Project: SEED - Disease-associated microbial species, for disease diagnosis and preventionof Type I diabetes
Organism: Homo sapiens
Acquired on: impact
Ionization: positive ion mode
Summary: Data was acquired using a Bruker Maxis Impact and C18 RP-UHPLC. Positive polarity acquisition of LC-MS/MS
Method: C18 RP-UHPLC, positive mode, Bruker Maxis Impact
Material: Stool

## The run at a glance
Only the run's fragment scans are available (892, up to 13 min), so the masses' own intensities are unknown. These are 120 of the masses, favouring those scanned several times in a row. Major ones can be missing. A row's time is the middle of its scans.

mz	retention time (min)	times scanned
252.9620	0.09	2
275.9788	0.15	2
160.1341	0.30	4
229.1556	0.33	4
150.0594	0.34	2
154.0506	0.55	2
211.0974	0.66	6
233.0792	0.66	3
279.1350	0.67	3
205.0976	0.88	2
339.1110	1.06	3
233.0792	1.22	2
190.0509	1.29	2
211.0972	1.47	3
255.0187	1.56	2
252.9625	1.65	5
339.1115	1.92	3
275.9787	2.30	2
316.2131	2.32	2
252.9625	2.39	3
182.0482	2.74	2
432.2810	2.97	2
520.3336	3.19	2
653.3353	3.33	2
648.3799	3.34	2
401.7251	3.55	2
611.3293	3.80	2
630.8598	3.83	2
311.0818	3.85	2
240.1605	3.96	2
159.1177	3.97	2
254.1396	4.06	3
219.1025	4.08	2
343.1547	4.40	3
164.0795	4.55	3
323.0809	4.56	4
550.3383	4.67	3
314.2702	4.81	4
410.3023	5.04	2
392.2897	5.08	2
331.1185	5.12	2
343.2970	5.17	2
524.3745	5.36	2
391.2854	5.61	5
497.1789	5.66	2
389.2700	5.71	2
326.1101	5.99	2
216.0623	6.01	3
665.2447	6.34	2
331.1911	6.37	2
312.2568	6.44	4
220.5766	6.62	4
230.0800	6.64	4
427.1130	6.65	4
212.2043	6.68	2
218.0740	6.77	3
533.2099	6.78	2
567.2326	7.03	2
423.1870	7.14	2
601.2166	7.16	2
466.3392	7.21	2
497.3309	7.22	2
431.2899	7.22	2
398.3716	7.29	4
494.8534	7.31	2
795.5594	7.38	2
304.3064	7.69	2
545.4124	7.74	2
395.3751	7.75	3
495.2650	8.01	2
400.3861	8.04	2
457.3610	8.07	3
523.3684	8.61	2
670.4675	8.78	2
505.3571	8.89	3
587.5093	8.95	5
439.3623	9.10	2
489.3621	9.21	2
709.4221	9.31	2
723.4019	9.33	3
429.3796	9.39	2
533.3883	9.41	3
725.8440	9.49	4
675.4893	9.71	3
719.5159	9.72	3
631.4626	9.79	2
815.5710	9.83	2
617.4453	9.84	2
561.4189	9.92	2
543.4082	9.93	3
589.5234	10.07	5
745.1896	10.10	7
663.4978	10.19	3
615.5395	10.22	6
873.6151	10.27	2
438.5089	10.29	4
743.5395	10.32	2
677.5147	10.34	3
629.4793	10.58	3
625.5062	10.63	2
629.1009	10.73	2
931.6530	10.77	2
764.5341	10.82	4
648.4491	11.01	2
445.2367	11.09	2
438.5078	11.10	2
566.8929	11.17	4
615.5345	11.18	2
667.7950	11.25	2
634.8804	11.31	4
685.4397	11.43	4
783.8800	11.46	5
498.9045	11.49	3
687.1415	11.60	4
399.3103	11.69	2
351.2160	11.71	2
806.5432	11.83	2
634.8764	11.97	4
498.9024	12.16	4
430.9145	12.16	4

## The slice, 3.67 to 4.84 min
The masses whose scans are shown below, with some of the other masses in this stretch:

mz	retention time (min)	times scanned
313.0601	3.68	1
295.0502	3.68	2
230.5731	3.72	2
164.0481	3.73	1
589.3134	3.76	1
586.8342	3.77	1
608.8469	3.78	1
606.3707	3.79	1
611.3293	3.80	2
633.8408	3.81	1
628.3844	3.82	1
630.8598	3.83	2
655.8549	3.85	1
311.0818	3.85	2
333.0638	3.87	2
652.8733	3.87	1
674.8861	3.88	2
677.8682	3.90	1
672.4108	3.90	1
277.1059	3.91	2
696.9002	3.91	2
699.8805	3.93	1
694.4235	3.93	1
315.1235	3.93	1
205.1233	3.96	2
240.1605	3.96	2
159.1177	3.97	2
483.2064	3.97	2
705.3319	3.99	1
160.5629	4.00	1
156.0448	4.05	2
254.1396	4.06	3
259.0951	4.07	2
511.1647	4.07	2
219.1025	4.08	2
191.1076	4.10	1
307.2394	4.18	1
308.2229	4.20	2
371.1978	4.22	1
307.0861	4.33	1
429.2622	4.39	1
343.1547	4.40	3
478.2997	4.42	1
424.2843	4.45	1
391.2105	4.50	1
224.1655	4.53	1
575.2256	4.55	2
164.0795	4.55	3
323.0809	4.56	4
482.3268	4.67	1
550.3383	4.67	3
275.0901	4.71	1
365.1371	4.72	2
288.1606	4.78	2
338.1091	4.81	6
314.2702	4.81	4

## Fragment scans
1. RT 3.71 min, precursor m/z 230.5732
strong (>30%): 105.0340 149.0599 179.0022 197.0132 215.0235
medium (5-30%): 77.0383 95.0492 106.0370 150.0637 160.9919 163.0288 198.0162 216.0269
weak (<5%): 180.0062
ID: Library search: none. Formula: undetermined.

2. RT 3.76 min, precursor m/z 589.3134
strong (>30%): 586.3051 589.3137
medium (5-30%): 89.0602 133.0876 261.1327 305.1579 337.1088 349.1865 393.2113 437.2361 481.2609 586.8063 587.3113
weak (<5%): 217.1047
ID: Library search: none. Formula: undetermined. By mass alone: 89.0602 C4H9O2+. Possible markers: 89.0602 (polyethylene glycol unit).

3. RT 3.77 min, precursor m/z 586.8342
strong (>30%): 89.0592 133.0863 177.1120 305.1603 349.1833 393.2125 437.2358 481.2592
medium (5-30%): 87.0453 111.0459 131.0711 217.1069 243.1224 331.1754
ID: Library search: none. Formula: undetermined. By mass alone: 133.0863 C6H13O3+, 89.0592 C4H9O2+. Possible markers: 133.0863 (polyethylene glycol unit), 89.0592 (polyethylene glycol unit).

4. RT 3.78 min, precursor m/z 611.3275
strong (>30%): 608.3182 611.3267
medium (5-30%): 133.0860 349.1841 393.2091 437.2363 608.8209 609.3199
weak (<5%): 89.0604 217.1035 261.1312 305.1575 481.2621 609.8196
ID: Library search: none. Formula: undetermined. By mass alone: 133.0860 C6H13O3+, 89.0604 C4H9O2+. Possible markers: 133.0860 (polyethylene glycol unit).

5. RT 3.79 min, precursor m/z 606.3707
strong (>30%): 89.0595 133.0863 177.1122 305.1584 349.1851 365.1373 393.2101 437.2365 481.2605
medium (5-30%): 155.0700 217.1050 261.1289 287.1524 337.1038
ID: Tentative composition C26H56NO14+. This spectrum alone may not be enough to confirm it.

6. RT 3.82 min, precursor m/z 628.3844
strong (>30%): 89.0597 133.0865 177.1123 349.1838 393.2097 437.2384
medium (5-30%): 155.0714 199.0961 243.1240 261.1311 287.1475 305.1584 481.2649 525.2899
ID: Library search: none. Formula: undetermined. By mass alone: 133.0865 C6H13O3+, 89.0597 C4H9O2+. Possible markers: 133.0865 (polyethylene glycol unit), 89.0597 (polyethylene glycol unit).

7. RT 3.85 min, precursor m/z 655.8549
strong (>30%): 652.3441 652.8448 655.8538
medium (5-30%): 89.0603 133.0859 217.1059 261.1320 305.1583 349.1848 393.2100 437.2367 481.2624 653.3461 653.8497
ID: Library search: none. Formula: undetermined. By mass alone: 133.0859 C6H13O3+, 89.0603 C4H9O2+. Possible markers: 133.0859 (polyethylene glycol unit), 89.0603 (polyethylene glycol unit).

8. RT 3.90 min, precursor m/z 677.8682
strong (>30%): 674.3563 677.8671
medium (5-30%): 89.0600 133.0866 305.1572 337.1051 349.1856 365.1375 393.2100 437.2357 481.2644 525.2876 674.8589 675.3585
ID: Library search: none. Formula: undetermined. By mass alone: 133.0866 C6H13O3+, 89.0600 C4H9O2+. Possible markers: 133.0866 (polyethylene glycol unit), 89.0600 (polyethylene glycol unit).

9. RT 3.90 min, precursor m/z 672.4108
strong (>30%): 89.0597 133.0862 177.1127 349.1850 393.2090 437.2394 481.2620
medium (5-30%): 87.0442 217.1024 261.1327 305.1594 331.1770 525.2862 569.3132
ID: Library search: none. Formula: undetermined. By mass alone: 133.0862 C6H13O3+, 89.0597 C4H9O2+, 87.0442 C4H7O2+. Possible markers: 133.0862 (polyethylene glycol unit), 89.0597 (polyethylene glycol unit).

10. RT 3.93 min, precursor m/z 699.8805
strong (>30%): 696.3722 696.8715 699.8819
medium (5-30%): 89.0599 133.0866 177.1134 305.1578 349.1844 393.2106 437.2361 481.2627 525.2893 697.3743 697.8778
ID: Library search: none. Formula: undetermined. By mass alone: 133.0866 C6H13O3+, 89.0599 C4H9O2+. Possible markers: 133.0866 (polyethylene glycol unit), 89.0599 (polyethylene glycol unit).

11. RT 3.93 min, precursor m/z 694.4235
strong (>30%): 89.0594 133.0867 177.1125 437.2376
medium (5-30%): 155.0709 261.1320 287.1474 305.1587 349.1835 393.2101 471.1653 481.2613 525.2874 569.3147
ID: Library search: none. Formula: undetermined. By mass alone: 155.0709 C8H11O3+, 133.0867 C6H13O3+, 89.0594 C4H9O2+. Possible markers: 133.0867 (polyethylene glycol unit), 89.0594 (polyethylene glycol unit).

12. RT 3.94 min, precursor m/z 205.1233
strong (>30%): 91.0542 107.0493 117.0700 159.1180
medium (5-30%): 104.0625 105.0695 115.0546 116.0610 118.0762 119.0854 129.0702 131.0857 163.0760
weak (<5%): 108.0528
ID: Tentatively 2-Hydroxyibuprofen, CC(C(=O)O)c1ccc(CC(C)(C)O)cc1 (C13H18O3, [M+H-H2O]+). Likely class: Phenylpropanoic acids.
Possible structures for C13H18O3 [M+H-H2O]+ (probability): 2-Hydroxyibuprofen, CC(C(=O)O)c1ccc(CC(C)(C)O)cc1 0.66 | other 0.34
Assigned peaks: 91.0542 C7H7+ (loss of C6H10O2) | 105.0695 C8H9+ (loss of C5H8O2) | 107.0493 C7H7O+ (loss of C6H10O) | 115.0546 C9H7+ (loss of C4H10O2) | 117.0700 C9H9+ (loss of C4H8O2) | 119.0854 C9H11+ (loss of C4H6O2) | 129.0702 C10H9+ (loss of C3H8O2) | 131.0857 C10H11+ (loss of C3H6O2) | 159.1180 C12H15+ (loss of CH2O2) | 163.0760 C10H11O2+ (loss of C3H6)

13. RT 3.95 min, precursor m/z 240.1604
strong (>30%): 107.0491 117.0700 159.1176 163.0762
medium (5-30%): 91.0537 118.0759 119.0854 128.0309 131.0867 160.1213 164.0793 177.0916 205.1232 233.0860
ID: Appears at about the same time as scan 12, and the two masses fit one molecule, C13H18O3, as [M+H-H2O]+ there and [M+NH4]+ here. Tentative: 2-Hydroxyibuprofen (C13H18O3, [M+NH4]+), CC(C(=O)O)c1ccc(CC(C)(C)O)cc1, or a close isomer.
Assigned peaks: 91.0537 C7H7+ (loss of C6H15NO3) | 107.0491 C7H7O+ (loss of C6H15NO2) | 117.0700 C9H9+ | 119.0854 C9H11+ (loss of C4H11NO3) | 131.0867 C10H11+ | 159.1176 C12H15+ | 163.0762 C10H11O2+ | 205.1232 C13H17O2+ (loss of H2O + NH3)

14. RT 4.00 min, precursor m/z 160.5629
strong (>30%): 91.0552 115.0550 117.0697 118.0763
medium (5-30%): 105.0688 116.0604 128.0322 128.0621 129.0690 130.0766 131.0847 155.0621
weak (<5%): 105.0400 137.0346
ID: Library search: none. Formula: undetermined.

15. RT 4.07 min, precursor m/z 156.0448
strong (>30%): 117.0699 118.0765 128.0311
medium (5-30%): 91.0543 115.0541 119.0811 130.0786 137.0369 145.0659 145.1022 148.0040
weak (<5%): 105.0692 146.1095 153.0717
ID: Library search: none. Formula: undetermined. By mass alone: 91.0543 C7H7+.

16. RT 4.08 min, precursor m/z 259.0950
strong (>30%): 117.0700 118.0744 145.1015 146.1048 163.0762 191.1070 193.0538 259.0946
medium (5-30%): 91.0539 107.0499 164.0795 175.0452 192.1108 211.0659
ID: Tentatively Ibuprofen carboxy acid, CC(Cc1ccc(C(C)C(=O)O)cc1)C(=O)O (C13H16O4, [M+Na]+).
Possible structures for C13H16O4 [M+Na]+ (probability): Ibuprofen carboxy acid, CC(Cc1ccc(C(C)C(=O)O)cc1)C(=O)O 0.53 | other 0.47
Assigned peaks: 91.0539 C7H7+ (loss of C6H9NaO4) | 107.0499 C7H7O+ (loss of C6H9NaO3) | 117.0700 C9H9+ (loss of C4H7NaO4) | 145.1015 C11H13+ (loss of C2H3NaO4) | 163.0762 C10H11O2+ (loss of C3H5NaO2) | 191.1070 C12H15O2+ (loss of CHNaO2) | 259.0946 C13H16NaO4+ (precursor)

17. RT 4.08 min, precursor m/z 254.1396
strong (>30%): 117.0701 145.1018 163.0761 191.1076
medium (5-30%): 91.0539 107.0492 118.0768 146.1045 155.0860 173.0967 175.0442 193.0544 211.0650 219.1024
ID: Elutes with scan 16, and the two masses fit one molecule, C13H16O4, as [M+Na]+ there and [M+NH4]+ here. Likely Ibuprofen carboxy acid, CC(Cc1ccc(C(C)C(=O)O)cc1)C(=O)O (C13H16O4, [M+NH4]+). Likely class: Phenylpropanoic acids.
Possible structures for C13H16O4 [M+NH4]+ (probability): Ibuprofen carboxy acid, CC(Cc1ccc(C(C)C(=O)O)cc1)C(=O)O 0.84 | 2-[3-(1-carboxyethyl)-5-methylphenyl]propanoic acid, Cc1cc(C(C)C(=O)O)cc(C(C)C(=O)O)c1 0.04 | other 0.12
Assigned peaks: 91.0539 C7H7+ benzyl/tropylium | 107.0492 C7H7O+ (loss of C6H13NO3) | 117.0701 C9H9+ (loss of C4H11NO4) | 145.1018 C11H13+ (loss of C2H7NO4) | 155.0860 C12H11+ | 163.0761 C10H11O2+ (loss of C3H9NO2) | 173.0967 C12H13O+ | 191.1076 C12H15O2+ (loss of CH5NO2) | 219.1024 C13H15O3+ (loss of H2O + NH3)

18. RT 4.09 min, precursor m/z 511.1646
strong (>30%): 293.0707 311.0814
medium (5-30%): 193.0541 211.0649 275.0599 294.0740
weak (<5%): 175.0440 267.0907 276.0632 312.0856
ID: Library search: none. Ranked ion formulas (unconfirmed): C23H28N4NaO6S+ 0.19.

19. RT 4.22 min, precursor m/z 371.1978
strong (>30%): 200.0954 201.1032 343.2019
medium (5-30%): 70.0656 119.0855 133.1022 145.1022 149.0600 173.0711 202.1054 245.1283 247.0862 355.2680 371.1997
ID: Tentative composition C21H27N2O4+.
Assigned peaks: 70.0656 C4H8N+ | 119.0855 C9H11+ | 133.1022 C10H13+ | 145.1022 C11H13+ | 149.0600 C9H9O2+ | 173.0711 C10H9N2O+ (loss of C11H18O3) | 200.0954 C12H12N2O+• | 201.1032 C12H13N2O+ (loss of C9H14O3) | 245.1283 C14H17N2O2+ (loss of C7H10O2) | 343.2019 C20H27N2O3+ (loss of CO)

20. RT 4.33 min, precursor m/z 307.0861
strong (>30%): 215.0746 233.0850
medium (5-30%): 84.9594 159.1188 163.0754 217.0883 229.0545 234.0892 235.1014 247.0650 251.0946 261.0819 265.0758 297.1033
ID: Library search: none. Formula: undetermined. Precursor loses C2H2O to 265.0758, C2H4O2 to 247.0650, C2H2O3 to 233.0850.

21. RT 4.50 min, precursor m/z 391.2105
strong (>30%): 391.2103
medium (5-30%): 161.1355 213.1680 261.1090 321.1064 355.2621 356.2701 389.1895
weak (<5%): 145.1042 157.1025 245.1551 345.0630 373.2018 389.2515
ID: Tentative composition C20H32NaO6+.

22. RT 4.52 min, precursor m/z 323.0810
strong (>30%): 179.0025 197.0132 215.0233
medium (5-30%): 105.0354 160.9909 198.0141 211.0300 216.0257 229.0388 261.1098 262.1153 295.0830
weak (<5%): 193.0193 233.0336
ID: Reads as metal adduct ion.

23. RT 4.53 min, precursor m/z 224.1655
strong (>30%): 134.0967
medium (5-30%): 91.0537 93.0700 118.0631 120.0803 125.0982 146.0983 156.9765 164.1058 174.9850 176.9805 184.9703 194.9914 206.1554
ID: Likely formula C13H21NO2 ([M+H]+, ion C13H22NO2+).
Assigned peaks: 91.0537 C7H7+ (loss of C6H15NO2) | 93.0700 C7H9+ (loss of C6H13NO2) | 120.0803 C8H10N+ (loss of C5H12O2) | 134.0967 C9H12N+ (loss of C4H10O2)

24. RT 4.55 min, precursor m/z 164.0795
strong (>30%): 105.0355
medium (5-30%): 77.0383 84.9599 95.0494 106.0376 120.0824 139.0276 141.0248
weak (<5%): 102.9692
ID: Ion formula C10H11O2+; adduct and structure open. The selected precursor is its M+1 isotope peak.

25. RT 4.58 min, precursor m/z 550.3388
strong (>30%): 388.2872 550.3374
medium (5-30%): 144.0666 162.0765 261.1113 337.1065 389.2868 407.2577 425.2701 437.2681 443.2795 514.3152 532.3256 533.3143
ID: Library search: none. Formula: undetermined. By mass alone: 162.0765 C6H12NO4+.

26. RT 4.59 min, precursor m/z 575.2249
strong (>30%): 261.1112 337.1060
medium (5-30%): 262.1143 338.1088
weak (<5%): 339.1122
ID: Tentative composition C31H36NaO9+.
Assigned peaks: 261.1112 C13H18NaO4+ | 337.1060 C18H18NaO5+

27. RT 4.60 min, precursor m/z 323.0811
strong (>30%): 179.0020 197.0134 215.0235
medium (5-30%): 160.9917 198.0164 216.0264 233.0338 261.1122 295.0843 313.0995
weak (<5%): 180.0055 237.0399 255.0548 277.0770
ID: Reads as metal adduct ion.

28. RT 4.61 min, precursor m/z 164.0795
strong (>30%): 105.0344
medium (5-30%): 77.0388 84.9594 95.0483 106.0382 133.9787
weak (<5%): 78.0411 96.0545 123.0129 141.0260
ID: Ion formula C10H11O2+; adduct and structure open. The selected precursor is its M+1 isotope peak.

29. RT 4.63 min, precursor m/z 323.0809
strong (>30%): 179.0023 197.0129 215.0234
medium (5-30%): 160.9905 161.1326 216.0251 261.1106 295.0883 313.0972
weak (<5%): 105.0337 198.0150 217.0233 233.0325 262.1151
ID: Reads as metal adduct ion.

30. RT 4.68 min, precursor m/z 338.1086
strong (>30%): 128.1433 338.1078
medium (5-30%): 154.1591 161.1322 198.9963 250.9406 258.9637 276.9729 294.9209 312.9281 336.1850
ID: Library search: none. Ranked ion formulas (unconfirmed): C18H22Cl2NO+ 0.28. By mass alone: 128.1433 C8H18N+.

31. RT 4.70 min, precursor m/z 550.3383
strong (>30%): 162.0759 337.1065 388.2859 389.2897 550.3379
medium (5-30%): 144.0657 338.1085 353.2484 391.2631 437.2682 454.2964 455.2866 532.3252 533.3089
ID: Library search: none. Formula: undetermined. Precursor loses H2O to 532.3252. By mass alone: 144.0657 C6H10NO3+.

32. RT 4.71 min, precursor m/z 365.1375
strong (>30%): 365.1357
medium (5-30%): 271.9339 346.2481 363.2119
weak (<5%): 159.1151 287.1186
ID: Ion formula C20H22NaO5+; adduct and structure open. This ion alone may not settle the call.

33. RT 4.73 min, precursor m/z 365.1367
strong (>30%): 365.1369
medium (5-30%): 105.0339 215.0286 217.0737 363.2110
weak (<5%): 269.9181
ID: Ion formula C20H22NaO5+; adduct and structure open. This ion alone may not settle the call.

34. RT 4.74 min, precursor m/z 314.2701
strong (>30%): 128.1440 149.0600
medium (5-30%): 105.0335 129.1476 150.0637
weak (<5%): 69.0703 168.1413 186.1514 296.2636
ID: Tentative composition C18H36NO3+. This scan alone may not settle the call.
Assigned peaks: 105.0335 C7H5O+ | 128.1440 C8H18N+ (loss of C10H18O3)

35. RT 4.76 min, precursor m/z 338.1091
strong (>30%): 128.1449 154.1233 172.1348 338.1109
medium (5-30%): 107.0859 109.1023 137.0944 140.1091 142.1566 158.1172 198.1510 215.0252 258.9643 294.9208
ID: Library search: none. Formula: undetermined. By mass alone: 107.0859 C8H11+.

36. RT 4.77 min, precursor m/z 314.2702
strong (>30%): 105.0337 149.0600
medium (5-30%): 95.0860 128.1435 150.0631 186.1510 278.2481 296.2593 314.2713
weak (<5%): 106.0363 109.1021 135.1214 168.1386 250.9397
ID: Likely formula C18H35NO3 ([M+H]+, ion C18H36NO3+).

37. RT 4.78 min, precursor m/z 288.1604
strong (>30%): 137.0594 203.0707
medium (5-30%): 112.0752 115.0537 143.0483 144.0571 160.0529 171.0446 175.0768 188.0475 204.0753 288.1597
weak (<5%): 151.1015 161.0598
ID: Ion formula C17H22NO3+; adduct and structure open. Likely class: Phenols.
Assigned peaks: 112.0752 C6H10NO+ (loss of C11H12O2) | 115.0537 C9H7+ (loss of C8H15NO3) | 137.0594 C8H9O2+ (loss of C9H13NO) | 160.0529 C10H8O2+• | 161.0598 C10H9O2+ (loss of C7H13NO) | 171.0446 C11H7O2+ (loss of C6H15NO) | 203.0707 C12H11O3+ (loss of C5H11N) | 288.1597 C17H22NO3+ (precursor)

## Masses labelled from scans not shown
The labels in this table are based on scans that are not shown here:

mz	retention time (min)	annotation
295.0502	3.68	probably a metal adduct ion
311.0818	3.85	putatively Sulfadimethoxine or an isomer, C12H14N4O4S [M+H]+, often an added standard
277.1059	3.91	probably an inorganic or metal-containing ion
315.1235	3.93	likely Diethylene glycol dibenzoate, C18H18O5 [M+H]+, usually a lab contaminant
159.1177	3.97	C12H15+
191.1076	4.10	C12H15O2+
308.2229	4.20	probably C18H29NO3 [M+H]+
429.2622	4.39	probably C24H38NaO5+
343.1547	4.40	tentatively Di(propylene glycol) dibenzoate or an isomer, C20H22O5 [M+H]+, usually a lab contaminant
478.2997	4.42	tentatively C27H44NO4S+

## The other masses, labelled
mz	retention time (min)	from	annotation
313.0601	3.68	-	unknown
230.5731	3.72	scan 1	unknown
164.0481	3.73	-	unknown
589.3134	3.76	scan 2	unknown
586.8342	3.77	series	likely a PEG-type polymer or detergent, in a series 44.026 Da apart in neutral mass
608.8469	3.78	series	likely a PEG-type polymer or detergent, in a series 44.026 Da apart in neutral mass
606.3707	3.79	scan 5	tentatively C26H56NO14+
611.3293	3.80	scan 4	unknown
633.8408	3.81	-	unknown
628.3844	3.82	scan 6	unknown
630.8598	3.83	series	likely a PEG-type polymer or detergent, in a series 44.026 Da apart in neutral mass
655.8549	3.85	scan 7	unknown
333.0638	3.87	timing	probably [M+Na]+ of the molecule that gives 311.0818 (putatively Sulfadimethoxine or an isomer), often an added standard
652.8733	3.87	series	likely a PEG-type polymer or detergent, in a series 44.026 Da apart in neutral mass
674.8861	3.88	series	likely a PEG-type polymer or detergent, in a series 44.026 Da apart in neutral mass
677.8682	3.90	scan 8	unknown
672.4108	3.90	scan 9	unknown
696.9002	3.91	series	likely a PEG-type polymer or detergent, in a series 44.026 Da apart in neutral mass
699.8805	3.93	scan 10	unknown
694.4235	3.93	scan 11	unknown
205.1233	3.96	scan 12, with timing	probably [M+H-H2O]+ of the molecule that gives 240.1605 (tentatively 2-Hydroxyibuprofen or an isomer)
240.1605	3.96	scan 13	tentatively 2-Hydroxyibuprofen or an isomer, C13H18O3 [M+NH4]+
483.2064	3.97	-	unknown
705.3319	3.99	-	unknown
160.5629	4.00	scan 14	unknown
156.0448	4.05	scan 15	unknown
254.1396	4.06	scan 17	likely Ibuprofen carboxy acid, C13H16O4 [M+NH4]+
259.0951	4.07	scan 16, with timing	probably [M+Na]+ of the molecule that gives 254.1396 (likely Ibuprofen carboxy acid)
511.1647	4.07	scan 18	unknown
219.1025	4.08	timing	probably [M+H-H2O]+ of the molecule that gives 254.1396 (likely Ibuprofen carboxy acid)
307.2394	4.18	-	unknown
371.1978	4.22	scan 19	tentatively C21H27N2O4+
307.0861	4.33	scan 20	unknown
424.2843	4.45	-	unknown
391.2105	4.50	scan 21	tentatively C20H32NaO6+
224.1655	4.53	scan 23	probably C13H21NO2 [M+H]+
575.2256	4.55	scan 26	tentatively C31H36NaO9+
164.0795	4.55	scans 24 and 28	perhaps an isotope peak of C10H11O2+
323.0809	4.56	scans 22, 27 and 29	probably a metal adduct ion
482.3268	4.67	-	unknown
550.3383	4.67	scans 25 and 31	unknown
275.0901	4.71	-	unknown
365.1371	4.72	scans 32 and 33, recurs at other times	probably C20H22NaO5+ (perhaps background, or a peak's tail)
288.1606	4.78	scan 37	C17H22NO3+
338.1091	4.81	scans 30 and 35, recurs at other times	unknown (perhaps background, or a peak's tail)
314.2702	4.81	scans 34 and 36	probably C18H35NO3 [M+H]+

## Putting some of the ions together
- At 3.85 min, 2 masses probably come from one molecule, putatively Sulfadimethoxine or an isomer (C12H14N4O4S), often an added standard: 311.0818 [M+H]+ and 333.0638 [M+Na]+.
- At 3.96 min, 2 masses probably come from one molecule, tentatively 2-Hydroxyibuprofen or an isomer (C13H18O3): 240.1605 [M+NH4]+ and 205.1233 [M+H-H2O]+.
- At 4.06 min, 3 masses probably come from one molecule, likely Ibuprofen carboxy acid (C13H16O4): 254.1396 [M+NH4]+, 259.0951 [M+Na]+ and 219.1025 [M+H-H2O]+.